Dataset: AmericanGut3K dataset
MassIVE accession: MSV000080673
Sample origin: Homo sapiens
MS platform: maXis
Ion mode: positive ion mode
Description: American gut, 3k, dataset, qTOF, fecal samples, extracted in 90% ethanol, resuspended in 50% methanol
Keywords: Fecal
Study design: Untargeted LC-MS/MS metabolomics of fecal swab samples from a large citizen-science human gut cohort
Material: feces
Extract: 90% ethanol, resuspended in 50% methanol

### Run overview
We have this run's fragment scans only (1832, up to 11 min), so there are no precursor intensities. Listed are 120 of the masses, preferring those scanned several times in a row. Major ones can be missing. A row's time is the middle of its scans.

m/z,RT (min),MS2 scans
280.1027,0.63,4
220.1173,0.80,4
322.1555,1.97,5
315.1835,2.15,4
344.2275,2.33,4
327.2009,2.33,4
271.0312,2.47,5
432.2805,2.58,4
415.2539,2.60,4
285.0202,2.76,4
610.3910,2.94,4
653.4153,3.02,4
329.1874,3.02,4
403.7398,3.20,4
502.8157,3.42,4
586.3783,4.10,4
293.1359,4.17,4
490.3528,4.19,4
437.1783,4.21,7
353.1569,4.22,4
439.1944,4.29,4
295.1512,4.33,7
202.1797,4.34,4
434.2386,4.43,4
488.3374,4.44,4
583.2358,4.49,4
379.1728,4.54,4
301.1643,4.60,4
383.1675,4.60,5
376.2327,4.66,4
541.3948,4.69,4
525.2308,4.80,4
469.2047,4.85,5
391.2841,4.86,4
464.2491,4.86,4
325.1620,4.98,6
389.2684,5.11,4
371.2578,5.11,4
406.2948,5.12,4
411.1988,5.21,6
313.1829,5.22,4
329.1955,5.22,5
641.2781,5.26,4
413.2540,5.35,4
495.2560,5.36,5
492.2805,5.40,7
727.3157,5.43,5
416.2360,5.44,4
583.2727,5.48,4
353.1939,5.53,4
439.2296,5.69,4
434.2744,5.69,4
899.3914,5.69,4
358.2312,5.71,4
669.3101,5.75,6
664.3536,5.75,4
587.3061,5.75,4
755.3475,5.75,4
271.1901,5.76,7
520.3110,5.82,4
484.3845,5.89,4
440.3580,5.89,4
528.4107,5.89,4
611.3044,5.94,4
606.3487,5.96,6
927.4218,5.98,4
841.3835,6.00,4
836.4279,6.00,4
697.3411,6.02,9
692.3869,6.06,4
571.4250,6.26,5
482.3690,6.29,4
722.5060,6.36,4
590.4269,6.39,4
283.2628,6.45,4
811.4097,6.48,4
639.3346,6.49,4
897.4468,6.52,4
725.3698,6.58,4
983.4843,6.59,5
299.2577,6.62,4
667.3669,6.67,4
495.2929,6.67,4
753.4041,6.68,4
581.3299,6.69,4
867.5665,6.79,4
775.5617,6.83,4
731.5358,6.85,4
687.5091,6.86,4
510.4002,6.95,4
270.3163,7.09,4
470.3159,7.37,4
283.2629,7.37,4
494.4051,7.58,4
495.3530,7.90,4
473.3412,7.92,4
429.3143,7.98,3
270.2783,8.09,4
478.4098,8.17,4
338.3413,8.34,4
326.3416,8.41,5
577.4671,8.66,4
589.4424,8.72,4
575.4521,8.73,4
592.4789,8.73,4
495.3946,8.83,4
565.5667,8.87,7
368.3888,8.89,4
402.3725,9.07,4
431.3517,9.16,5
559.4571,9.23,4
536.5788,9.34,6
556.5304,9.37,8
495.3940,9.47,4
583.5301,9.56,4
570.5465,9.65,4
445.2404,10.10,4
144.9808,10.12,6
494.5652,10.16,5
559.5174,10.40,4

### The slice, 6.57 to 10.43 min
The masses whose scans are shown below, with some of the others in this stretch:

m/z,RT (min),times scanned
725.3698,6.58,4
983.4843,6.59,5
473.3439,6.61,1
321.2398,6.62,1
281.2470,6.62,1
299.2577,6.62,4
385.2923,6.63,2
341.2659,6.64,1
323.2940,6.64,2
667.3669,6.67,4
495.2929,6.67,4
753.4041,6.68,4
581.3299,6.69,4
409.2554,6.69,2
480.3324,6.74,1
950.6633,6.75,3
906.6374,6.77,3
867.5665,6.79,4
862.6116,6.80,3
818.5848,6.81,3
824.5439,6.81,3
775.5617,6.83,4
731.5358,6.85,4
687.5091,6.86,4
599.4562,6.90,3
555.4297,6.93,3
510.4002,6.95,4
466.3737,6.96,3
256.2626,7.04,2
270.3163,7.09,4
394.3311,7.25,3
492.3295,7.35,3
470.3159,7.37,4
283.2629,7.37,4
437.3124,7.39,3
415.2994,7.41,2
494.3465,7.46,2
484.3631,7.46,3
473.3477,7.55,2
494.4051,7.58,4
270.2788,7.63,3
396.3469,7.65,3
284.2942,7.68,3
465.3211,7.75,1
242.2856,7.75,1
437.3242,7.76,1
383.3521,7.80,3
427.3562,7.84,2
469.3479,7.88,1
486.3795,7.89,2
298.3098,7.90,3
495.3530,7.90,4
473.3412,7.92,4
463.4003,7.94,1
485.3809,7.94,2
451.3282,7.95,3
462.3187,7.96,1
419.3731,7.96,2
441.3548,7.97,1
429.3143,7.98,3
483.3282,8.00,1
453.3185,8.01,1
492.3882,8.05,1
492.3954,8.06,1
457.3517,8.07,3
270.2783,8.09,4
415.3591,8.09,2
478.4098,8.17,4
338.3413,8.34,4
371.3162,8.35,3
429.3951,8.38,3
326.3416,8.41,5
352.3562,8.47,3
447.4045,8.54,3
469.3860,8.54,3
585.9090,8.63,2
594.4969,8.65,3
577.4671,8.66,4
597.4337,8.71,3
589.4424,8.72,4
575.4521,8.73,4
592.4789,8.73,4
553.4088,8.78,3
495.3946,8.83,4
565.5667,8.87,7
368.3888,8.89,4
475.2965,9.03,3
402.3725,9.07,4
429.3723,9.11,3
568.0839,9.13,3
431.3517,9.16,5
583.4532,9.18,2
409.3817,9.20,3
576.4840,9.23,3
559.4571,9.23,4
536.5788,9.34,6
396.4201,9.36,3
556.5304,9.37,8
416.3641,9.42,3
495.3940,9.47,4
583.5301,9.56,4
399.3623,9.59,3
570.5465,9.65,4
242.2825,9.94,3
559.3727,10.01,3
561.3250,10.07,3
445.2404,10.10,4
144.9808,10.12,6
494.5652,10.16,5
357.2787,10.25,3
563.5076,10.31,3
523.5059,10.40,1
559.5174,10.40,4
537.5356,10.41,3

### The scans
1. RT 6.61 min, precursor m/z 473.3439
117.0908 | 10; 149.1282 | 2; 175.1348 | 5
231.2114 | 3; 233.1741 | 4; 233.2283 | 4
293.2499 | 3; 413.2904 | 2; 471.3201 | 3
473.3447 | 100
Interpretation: Unknown.

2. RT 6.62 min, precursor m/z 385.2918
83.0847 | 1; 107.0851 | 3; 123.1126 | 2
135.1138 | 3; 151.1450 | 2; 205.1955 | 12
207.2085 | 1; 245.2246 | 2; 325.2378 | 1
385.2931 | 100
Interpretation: Tentative composition C22H41O5+. A better scan would help confirm this. Confidence 0.61.

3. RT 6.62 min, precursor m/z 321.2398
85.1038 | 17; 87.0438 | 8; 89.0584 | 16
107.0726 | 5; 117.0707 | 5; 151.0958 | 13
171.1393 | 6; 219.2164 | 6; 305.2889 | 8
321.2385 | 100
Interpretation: Tentative composition C18H34NaO3+. A better scan would help confirm this.

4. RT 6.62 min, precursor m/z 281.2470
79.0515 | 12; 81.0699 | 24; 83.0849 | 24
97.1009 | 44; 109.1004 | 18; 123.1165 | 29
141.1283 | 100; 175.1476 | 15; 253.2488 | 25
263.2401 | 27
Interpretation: Composition C18H33O2+; not identified further.

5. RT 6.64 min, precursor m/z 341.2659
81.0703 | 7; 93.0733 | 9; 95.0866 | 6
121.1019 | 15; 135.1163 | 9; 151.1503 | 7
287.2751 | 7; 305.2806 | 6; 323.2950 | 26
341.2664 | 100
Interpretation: Tentative composition C20H37O4+. A better scan would help confirm this.

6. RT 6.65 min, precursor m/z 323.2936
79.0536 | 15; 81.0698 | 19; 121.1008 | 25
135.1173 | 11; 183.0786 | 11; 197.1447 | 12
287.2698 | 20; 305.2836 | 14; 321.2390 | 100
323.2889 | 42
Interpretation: Tentative composition C21H39O2+.

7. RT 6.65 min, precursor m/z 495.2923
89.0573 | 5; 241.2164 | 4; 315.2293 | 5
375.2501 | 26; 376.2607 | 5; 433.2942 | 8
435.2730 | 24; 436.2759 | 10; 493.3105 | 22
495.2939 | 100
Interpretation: Tentative composition C25H44NaO8+. Confidence 0.60.

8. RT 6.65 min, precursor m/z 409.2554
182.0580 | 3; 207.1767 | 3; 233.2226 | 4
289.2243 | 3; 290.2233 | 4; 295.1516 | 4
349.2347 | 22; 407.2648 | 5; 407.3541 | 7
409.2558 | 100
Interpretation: Tentative composition C21H38NaO6+. Confidence 0.60.

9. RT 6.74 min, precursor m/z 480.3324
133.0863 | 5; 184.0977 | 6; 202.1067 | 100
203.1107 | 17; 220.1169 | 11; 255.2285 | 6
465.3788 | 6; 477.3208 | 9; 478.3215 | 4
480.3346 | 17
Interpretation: Tentative composition C27H46NO6+. Confidence 0.82.

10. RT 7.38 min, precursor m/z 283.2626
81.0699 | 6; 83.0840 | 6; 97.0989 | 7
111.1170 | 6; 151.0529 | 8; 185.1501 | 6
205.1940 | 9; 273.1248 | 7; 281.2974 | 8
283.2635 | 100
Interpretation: Likely formula C18H34O2 ([M+H]+, ion C18H35O2+).

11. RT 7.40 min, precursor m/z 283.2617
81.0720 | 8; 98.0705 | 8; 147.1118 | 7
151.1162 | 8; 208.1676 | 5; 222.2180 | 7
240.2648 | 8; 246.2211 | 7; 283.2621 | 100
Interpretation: Composition C18H35O2+; not identified further. A better scan would help confirm this.

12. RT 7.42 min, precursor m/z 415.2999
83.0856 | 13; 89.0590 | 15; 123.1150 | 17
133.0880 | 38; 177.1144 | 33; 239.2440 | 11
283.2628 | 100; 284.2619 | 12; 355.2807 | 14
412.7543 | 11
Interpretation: Small ions: 89.0590 C4H9O2+, 83.0856 C6H11+. Commonly read as 89.0590 (polyethylene glycol unit), though other structures fit.

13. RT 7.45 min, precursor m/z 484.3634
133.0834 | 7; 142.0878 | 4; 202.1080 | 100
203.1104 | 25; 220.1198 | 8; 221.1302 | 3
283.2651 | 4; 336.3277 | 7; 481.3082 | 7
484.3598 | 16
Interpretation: Tentative composition C27H50NO6+. A better scan would help confirm this. Confidence 0.81.

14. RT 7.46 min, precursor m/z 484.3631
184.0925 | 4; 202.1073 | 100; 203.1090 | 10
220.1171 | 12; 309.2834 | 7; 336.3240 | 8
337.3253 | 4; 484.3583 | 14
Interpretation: Tentative composition C27H50NO6+. A better scan would help confirm this. Confidence 0.81.

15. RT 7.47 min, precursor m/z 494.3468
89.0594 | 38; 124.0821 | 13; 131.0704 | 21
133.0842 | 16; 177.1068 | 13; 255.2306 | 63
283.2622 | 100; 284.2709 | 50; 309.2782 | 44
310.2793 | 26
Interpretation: Tentative composition C28H48NO6+. A better scan would help confirm this. Confidence 0.80.

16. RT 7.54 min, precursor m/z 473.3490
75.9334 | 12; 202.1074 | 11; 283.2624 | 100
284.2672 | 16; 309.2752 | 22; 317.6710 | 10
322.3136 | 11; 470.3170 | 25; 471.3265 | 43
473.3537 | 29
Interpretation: Tentative composition C26H49O7+. A better scan would help confirm this. Much of the strong signal is not assigned to this ion.

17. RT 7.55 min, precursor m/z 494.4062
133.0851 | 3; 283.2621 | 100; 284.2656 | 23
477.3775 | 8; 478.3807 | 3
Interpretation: Composition C26H56NO7+; not identified further. Much of the strong signal is not assigned to this ion.

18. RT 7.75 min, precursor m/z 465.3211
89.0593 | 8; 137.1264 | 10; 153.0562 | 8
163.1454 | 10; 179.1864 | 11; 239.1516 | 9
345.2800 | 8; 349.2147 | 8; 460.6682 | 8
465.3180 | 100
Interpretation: Tentative composition C27H45O6+. A better scan would help confirm this.

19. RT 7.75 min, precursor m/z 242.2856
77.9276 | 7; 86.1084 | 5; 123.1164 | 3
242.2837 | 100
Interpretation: Tentative composition C16H36N+. A better scan would help confirm this.

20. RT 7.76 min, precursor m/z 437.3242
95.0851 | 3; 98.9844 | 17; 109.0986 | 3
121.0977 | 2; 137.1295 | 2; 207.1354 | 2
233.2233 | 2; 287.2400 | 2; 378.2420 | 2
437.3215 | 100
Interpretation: Small ions: 95.0851 C7H11+.

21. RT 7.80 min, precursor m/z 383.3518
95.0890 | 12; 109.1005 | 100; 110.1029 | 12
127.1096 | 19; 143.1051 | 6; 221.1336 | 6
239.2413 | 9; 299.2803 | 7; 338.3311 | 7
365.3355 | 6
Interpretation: Likely formula C24H46O3 ([M+H]+, ion C24H47O3+). Confidence 0.83.

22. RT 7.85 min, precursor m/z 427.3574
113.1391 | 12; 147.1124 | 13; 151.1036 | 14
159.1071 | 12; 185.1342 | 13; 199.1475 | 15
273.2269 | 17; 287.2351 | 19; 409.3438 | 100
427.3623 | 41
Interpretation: Likely formula C29H46O2 ([M+H]+, ion C29H47O2+). Confidence 0.73.
Structure candidates for C29H46O2 [M+H]+, most likely first: CC(C)=CCCC(C)C1CCC2C3=C(CCC21C)C1(C)CCC(O)C(C)(C=O)C1CC3: 0.29 | C=C1C(O)CCC2(C)C3=C4C(CC12)C(=O)CCC(C(C)CCC(C)C(C)C)C4(C)CC3: 0.08 | zymosterol intermediate 1c, CC(=O)C1C(O)CCC2(C)C3=C(CCC12)C1CCC(C(C)CCC=C(C)C)C1(C)CC3: 0.07 | not listed: 0.56

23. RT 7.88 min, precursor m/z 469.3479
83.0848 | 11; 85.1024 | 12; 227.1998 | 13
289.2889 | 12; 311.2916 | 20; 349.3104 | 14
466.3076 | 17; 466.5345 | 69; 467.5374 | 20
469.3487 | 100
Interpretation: Small ions: 83.0848 C6H11+.

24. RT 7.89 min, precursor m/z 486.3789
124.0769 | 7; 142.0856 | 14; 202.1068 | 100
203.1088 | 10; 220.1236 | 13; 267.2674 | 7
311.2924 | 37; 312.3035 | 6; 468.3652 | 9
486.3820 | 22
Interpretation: Tentative composition C27H52NO6+. Confidence 0.84.

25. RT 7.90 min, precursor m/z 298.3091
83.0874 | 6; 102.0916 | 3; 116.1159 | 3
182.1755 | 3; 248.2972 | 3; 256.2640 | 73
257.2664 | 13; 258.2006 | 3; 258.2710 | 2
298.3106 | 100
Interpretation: Likely formula C19H39NO ([M+H]+, ion C19H40NO+). Confidence 0.92. Class: Fatty Acyls. A better scan would help confirm this.

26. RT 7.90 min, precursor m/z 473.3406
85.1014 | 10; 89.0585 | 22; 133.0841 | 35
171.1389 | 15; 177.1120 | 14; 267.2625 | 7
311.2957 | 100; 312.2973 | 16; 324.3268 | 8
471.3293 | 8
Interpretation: Small ions: 89.0585 C4H9O2+, 85.1014 C6H13+. Commonly read as 89.0585 (polyethylene glycol unit), though other structures fit.

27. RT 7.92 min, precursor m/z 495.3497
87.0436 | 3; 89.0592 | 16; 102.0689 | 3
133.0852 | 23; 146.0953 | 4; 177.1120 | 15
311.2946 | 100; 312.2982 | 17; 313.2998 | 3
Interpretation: Tentative composition C32H47O4+. A better scan would help confirm this. Confidence 0.67.

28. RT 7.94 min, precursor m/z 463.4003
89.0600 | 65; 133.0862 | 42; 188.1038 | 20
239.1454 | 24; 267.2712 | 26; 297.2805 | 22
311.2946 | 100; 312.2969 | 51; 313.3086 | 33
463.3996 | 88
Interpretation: Composition C26H55O6+; not identified further. A better scan would help confirm this. Much of the strong signal is not assigned to this ion.

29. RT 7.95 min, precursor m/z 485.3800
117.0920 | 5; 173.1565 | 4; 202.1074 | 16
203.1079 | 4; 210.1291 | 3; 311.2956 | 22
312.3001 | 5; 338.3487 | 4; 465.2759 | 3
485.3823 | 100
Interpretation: Tentative composition C28H53O6+. A better scan would help confirm this.

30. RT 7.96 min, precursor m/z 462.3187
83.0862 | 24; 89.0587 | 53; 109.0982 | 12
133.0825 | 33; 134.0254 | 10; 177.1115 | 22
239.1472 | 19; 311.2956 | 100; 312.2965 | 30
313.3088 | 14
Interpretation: Tentative composition C27H44NO5+. A better scan would help confirm this. Confidence 0.78.
Structure candidates for C27H40O5 [M+NH4]+, most likely first: Kammogenin, CC1CCC2(OC1)OC1CC3C4CC=C5CC(O)C(O)CC5(C)C4CC(=O)C3(C)C1C2C: 0.14 | CC1CCC2(OC1)OC1CC3C4CCC5CC(O)CCC5(C)C4C(=O)C(=O)C3(C)C1C2C: 0.10 | CC1COC2(OC3CC4C5CCC6CC(O)CCC6(C)C5CC(=O)C4(C)C3C2C)C(=O)C1: 0.06 | Nummularogenin, CC1CCC2(OC1)OC1CC3C4CCC5CC(O)C(=O)CC5(C)C4CC(=O)C3(C)C1C2C: 0.06 | not listed: 0.64

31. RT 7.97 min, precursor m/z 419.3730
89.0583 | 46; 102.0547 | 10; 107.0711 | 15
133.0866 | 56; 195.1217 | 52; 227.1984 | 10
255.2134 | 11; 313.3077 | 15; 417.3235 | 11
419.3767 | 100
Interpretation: Small ions: 102.0547 C4H8NO2+.

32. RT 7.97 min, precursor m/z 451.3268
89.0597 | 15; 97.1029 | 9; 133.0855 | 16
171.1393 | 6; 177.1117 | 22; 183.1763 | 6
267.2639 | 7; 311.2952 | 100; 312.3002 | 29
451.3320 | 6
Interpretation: Ranked ion formulas (unconfirmed): C23H47O8+ 0.53. The first would be C23H46O8 as [M+H]+. Small ions: 89.0597 C4H9O2+.

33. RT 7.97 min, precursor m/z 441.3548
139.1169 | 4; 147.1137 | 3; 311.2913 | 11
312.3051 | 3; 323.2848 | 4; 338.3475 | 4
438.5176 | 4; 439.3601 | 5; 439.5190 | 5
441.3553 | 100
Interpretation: Tentative composition C26H49O5+. A better scan would help confirm this.

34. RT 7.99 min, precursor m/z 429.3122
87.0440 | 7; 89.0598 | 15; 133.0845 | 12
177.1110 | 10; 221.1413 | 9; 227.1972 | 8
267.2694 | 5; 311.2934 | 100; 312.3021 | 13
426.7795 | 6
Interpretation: Small ions: 89.0598 C4H9O2+, 87.0440 C4H7O2+.

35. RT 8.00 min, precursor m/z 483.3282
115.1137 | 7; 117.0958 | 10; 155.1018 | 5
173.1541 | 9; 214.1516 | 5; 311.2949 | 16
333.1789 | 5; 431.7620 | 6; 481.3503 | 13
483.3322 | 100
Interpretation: Small ions: 173.1541 C10H21O2+.

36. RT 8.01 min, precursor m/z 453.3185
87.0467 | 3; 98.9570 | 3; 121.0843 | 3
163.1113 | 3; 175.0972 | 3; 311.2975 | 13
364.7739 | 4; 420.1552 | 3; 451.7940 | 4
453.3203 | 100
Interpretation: Tentative composition C26H45O6+. A better scan would help confirm this.

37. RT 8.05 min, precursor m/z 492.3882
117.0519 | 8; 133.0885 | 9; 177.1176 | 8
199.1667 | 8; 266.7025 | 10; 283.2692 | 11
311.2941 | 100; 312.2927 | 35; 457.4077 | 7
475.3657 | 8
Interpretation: Tentative composition C26H54NO7+. This ion alone may not settle the call. Confidence 0.85.

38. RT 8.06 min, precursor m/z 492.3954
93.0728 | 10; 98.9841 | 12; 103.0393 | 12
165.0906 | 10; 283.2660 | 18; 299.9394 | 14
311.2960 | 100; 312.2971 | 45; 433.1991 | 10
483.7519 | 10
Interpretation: Small ions: 103.0393 C4H7O3+.

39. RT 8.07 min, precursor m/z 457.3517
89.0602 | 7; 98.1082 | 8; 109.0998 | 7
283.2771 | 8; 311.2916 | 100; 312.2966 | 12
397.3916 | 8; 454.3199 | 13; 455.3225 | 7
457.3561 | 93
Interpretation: Precursor loses C6H10O4 to 311.2916. Small ions: 89.0602 C4H9O2+.

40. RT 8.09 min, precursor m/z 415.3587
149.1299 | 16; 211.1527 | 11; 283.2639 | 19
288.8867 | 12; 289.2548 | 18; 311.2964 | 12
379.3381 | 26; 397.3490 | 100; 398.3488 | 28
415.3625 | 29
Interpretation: Composition C28H47O2+; not identified further. A better scan would help confirm this.

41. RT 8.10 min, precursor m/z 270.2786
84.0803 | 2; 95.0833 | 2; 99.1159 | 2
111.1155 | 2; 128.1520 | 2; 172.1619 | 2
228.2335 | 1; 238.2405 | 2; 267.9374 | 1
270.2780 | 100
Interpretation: Tentative composition C17H36NO+.

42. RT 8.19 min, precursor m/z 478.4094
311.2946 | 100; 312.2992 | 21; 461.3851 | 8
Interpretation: Composition C26H56NO6+; not identified further. Much of the strong signal is not assigned to this ion.

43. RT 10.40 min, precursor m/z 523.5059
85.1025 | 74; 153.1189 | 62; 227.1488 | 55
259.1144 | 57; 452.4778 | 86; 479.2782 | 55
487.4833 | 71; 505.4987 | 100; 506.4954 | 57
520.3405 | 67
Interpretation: Tentative composition C34H67O3+. A better scan would help confirm this.

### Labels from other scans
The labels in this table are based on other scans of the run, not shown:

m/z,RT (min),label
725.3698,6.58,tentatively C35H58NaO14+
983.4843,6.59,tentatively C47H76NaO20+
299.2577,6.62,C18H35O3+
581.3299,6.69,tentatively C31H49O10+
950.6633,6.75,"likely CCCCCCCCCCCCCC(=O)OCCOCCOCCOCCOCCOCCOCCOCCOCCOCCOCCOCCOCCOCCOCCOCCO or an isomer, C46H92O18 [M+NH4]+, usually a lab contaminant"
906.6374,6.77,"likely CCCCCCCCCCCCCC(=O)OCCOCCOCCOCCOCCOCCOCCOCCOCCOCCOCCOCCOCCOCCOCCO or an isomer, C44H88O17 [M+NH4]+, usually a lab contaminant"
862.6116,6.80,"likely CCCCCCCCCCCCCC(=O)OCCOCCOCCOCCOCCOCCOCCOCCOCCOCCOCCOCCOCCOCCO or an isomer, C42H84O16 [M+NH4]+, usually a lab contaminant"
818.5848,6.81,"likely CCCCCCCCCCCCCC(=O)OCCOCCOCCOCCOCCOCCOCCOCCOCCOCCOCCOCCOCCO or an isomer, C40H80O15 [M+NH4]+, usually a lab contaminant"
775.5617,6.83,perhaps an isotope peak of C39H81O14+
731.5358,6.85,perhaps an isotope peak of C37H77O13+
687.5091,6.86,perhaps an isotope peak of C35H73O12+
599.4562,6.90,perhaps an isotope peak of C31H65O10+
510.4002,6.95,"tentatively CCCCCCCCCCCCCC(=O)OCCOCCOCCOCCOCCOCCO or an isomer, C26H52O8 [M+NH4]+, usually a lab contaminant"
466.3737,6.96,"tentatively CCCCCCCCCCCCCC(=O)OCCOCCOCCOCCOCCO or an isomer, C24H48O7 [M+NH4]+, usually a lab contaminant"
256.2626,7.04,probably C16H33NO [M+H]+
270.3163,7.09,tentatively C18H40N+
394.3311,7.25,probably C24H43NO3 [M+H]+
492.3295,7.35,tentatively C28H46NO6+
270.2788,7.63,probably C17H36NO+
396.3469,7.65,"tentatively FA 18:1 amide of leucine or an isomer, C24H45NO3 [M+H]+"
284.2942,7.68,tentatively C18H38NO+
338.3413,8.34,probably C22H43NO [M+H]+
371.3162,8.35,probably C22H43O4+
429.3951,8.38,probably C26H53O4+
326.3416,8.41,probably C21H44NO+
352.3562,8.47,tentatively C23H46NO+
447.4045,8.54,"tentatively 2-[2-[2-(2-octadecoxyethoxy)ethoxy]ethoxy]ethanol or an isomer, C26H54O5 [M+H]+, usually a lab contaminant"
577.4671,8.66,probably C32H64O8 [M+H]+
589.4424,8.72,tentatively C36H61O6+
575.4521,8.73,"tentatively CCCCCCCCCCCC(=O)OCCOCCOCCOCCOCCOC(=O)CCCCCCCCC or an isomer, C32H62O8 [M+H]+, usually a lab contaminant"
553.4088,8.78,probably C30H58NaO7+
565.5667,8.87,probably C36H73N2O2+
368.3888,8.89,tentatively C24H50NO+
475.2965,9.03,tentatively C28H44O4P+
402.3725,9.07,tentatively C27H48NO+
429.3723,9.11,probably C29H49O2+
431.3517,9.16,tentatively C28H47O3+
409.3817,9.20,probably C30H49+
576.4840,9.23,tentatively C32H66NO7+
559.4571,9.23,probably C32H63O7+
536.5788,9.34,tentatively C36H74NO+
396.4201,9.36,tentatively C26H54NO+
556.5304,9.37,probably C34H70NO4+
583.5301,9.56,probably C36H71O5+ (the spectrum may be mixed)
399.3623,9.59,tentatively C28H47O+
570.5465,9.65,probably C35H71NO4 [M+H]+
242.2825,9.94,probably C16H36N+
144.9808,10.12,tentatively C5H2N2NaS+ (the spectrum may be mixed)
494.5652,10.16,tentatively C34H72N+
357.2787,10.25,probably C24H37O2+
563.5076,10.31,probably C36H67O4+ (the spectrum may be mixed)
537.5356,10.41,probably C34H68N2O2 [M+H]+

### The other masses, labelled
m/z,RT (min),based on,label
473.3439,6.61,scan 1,not assigned
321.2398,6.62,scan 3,tentatively C18H34NaO3+
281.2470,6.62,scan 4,probably C18H33O2+
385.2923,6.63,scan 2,tentatively C22H41O5+
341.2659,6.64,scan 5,tentatively C20H37O4+
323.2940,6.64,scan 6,tentatively C21H39O2+
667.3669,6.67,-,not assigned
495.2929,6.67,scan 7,tentatively C25H44NaO8+
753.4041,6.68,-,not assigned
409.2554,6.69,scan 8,tentatively C21H38NaO6+
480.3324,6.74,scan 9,tentatively C27H46NO6+
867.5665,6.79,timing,"probably [M+Na]+ of the molecule that gives 862.6116 (C42H84O16), usually a lab contaminant"
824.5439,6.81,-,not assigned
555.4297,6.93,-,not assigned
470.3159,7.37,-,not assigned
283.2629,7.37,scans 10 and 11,probably C18H34O2 [M+H]+
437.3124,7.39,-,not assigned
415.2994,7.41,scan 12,not assigned
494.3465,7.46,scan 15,tentatively C28H48NO6+
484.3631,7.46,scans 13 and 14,tentatively C27H50NO6+
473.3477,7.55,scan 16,tentatively C26H49O7+ (the spectrum may be mixed)
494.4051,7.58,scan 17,probably C26H56NO7+ (the spectrum may be mixed)
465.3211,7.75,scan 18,tentatively C27H45O6+
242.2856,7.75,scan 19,tentatively C16H36N+
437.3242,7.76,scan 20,not assigned
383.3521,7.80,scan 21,probably C24H46O3 [M+H]+
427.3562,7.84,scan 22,probably C29H46O2 [M+H]+
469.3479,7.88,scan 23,not assigned
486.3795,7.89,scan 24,tentatively C27H52NO6+
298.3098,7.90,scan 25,probably C19H39NO [M+H]+
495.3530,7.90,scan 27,tentatively C32H47O4+
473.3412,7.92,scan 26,not assigned
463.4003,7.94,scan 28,probably C26H55O6+ (the spectrum may be mixed)
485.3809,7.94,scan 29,tentatively C28H53O6+
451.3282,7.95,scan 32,not assigned
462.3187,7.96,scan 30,tentatively C27H44NO5+
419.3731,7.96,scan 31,not assigned
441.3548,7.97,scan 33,tentatively C26H49O5+
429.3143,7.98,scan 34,not assigned
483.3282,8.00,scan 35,not assigned
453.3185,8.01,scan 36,tentatively C26H45O6+
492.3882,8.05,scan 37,tentatively C26H54NO7+
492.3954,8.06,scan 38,not assigned
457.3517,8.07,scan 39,not assigned
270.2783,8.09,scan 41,tentatively C17H36NO+
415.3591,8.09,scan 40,probably C28H47O2+
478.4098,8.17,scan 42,probably C26H56NO6+ (the spectrum may be mixed)
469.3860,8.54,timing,"probably [M+Na]+ of the molecule that gives 447.4045 (C26H54O5), usually a lab contaminant"
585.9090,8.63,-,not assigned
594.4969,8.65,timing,probably [M+NH4]+ of the molecule that gives 577.4671 (C32H64O8)
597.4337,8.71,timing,"probably [M+Na]+ of the molecule that gives 575.4521 (C32H62O8), usually a lab contaminant"
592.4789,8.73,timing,"probably [M+NH4]+ of the molecule that gives 575.4521 (C32H62O8), usually a lab contaminant"
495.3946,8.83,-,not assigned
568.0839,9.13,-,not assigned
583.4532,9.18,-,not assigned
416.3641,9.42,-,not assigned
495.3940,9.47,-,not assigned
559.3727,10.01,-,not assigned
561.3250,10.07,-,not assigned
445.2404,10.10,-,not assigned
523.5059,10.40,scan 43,tentatively C34H67O3+
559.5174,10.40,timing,probably [M+Na]+ of the molecule that gives 537.5356 (C34H68N2O2)

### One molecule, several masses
- At 6.80 min, 2 masses probably come from one molecule, likely CCCCCCCCCCCCCC(=O)OCCOCCOCCOCCOCCOCCOCCOCCOCCOCCOCCOCCOCCOCCO or an isomer (C42H84O16), usually a lab contaminant: 862.6116 [M+NH4]+ and 867.5665 [M+Na]+.
- At 8.54 min, 2 masses probably come from one molecule, tentatively 2-[2-[2-(2-octadecoxyethoxy)ethoxy]ethoxy]ethanol or an isomer (C26H54O5), usually a lab contaminant: 447.4045 [M+H]+ and 469.3860 [M+Na]+.
- At 8.66 min, 2 masses probably come from one molecule, C32H64O8: 577.4671 [M+H]+ and 594.4969 [M+NH4]+.
- At 8.73 min, 3 masses probably come from one molecule, tentatively CCCCCCCCCCCC(=O)OCCOCCOCCOCCOCCOC(=O)CCCCCCCCC or an isomer (C32H62O8), usually a lab contaminant: 575.4521 [M+H]+, 597.4337 [M+Na]+ and 592.4789 [M+NH4]+.
- At 10.41 min, 2 masses probably come from one molecule, C34H68N2O2: 537.5356 [M+H]+ and 559.5174 [M+Na]+.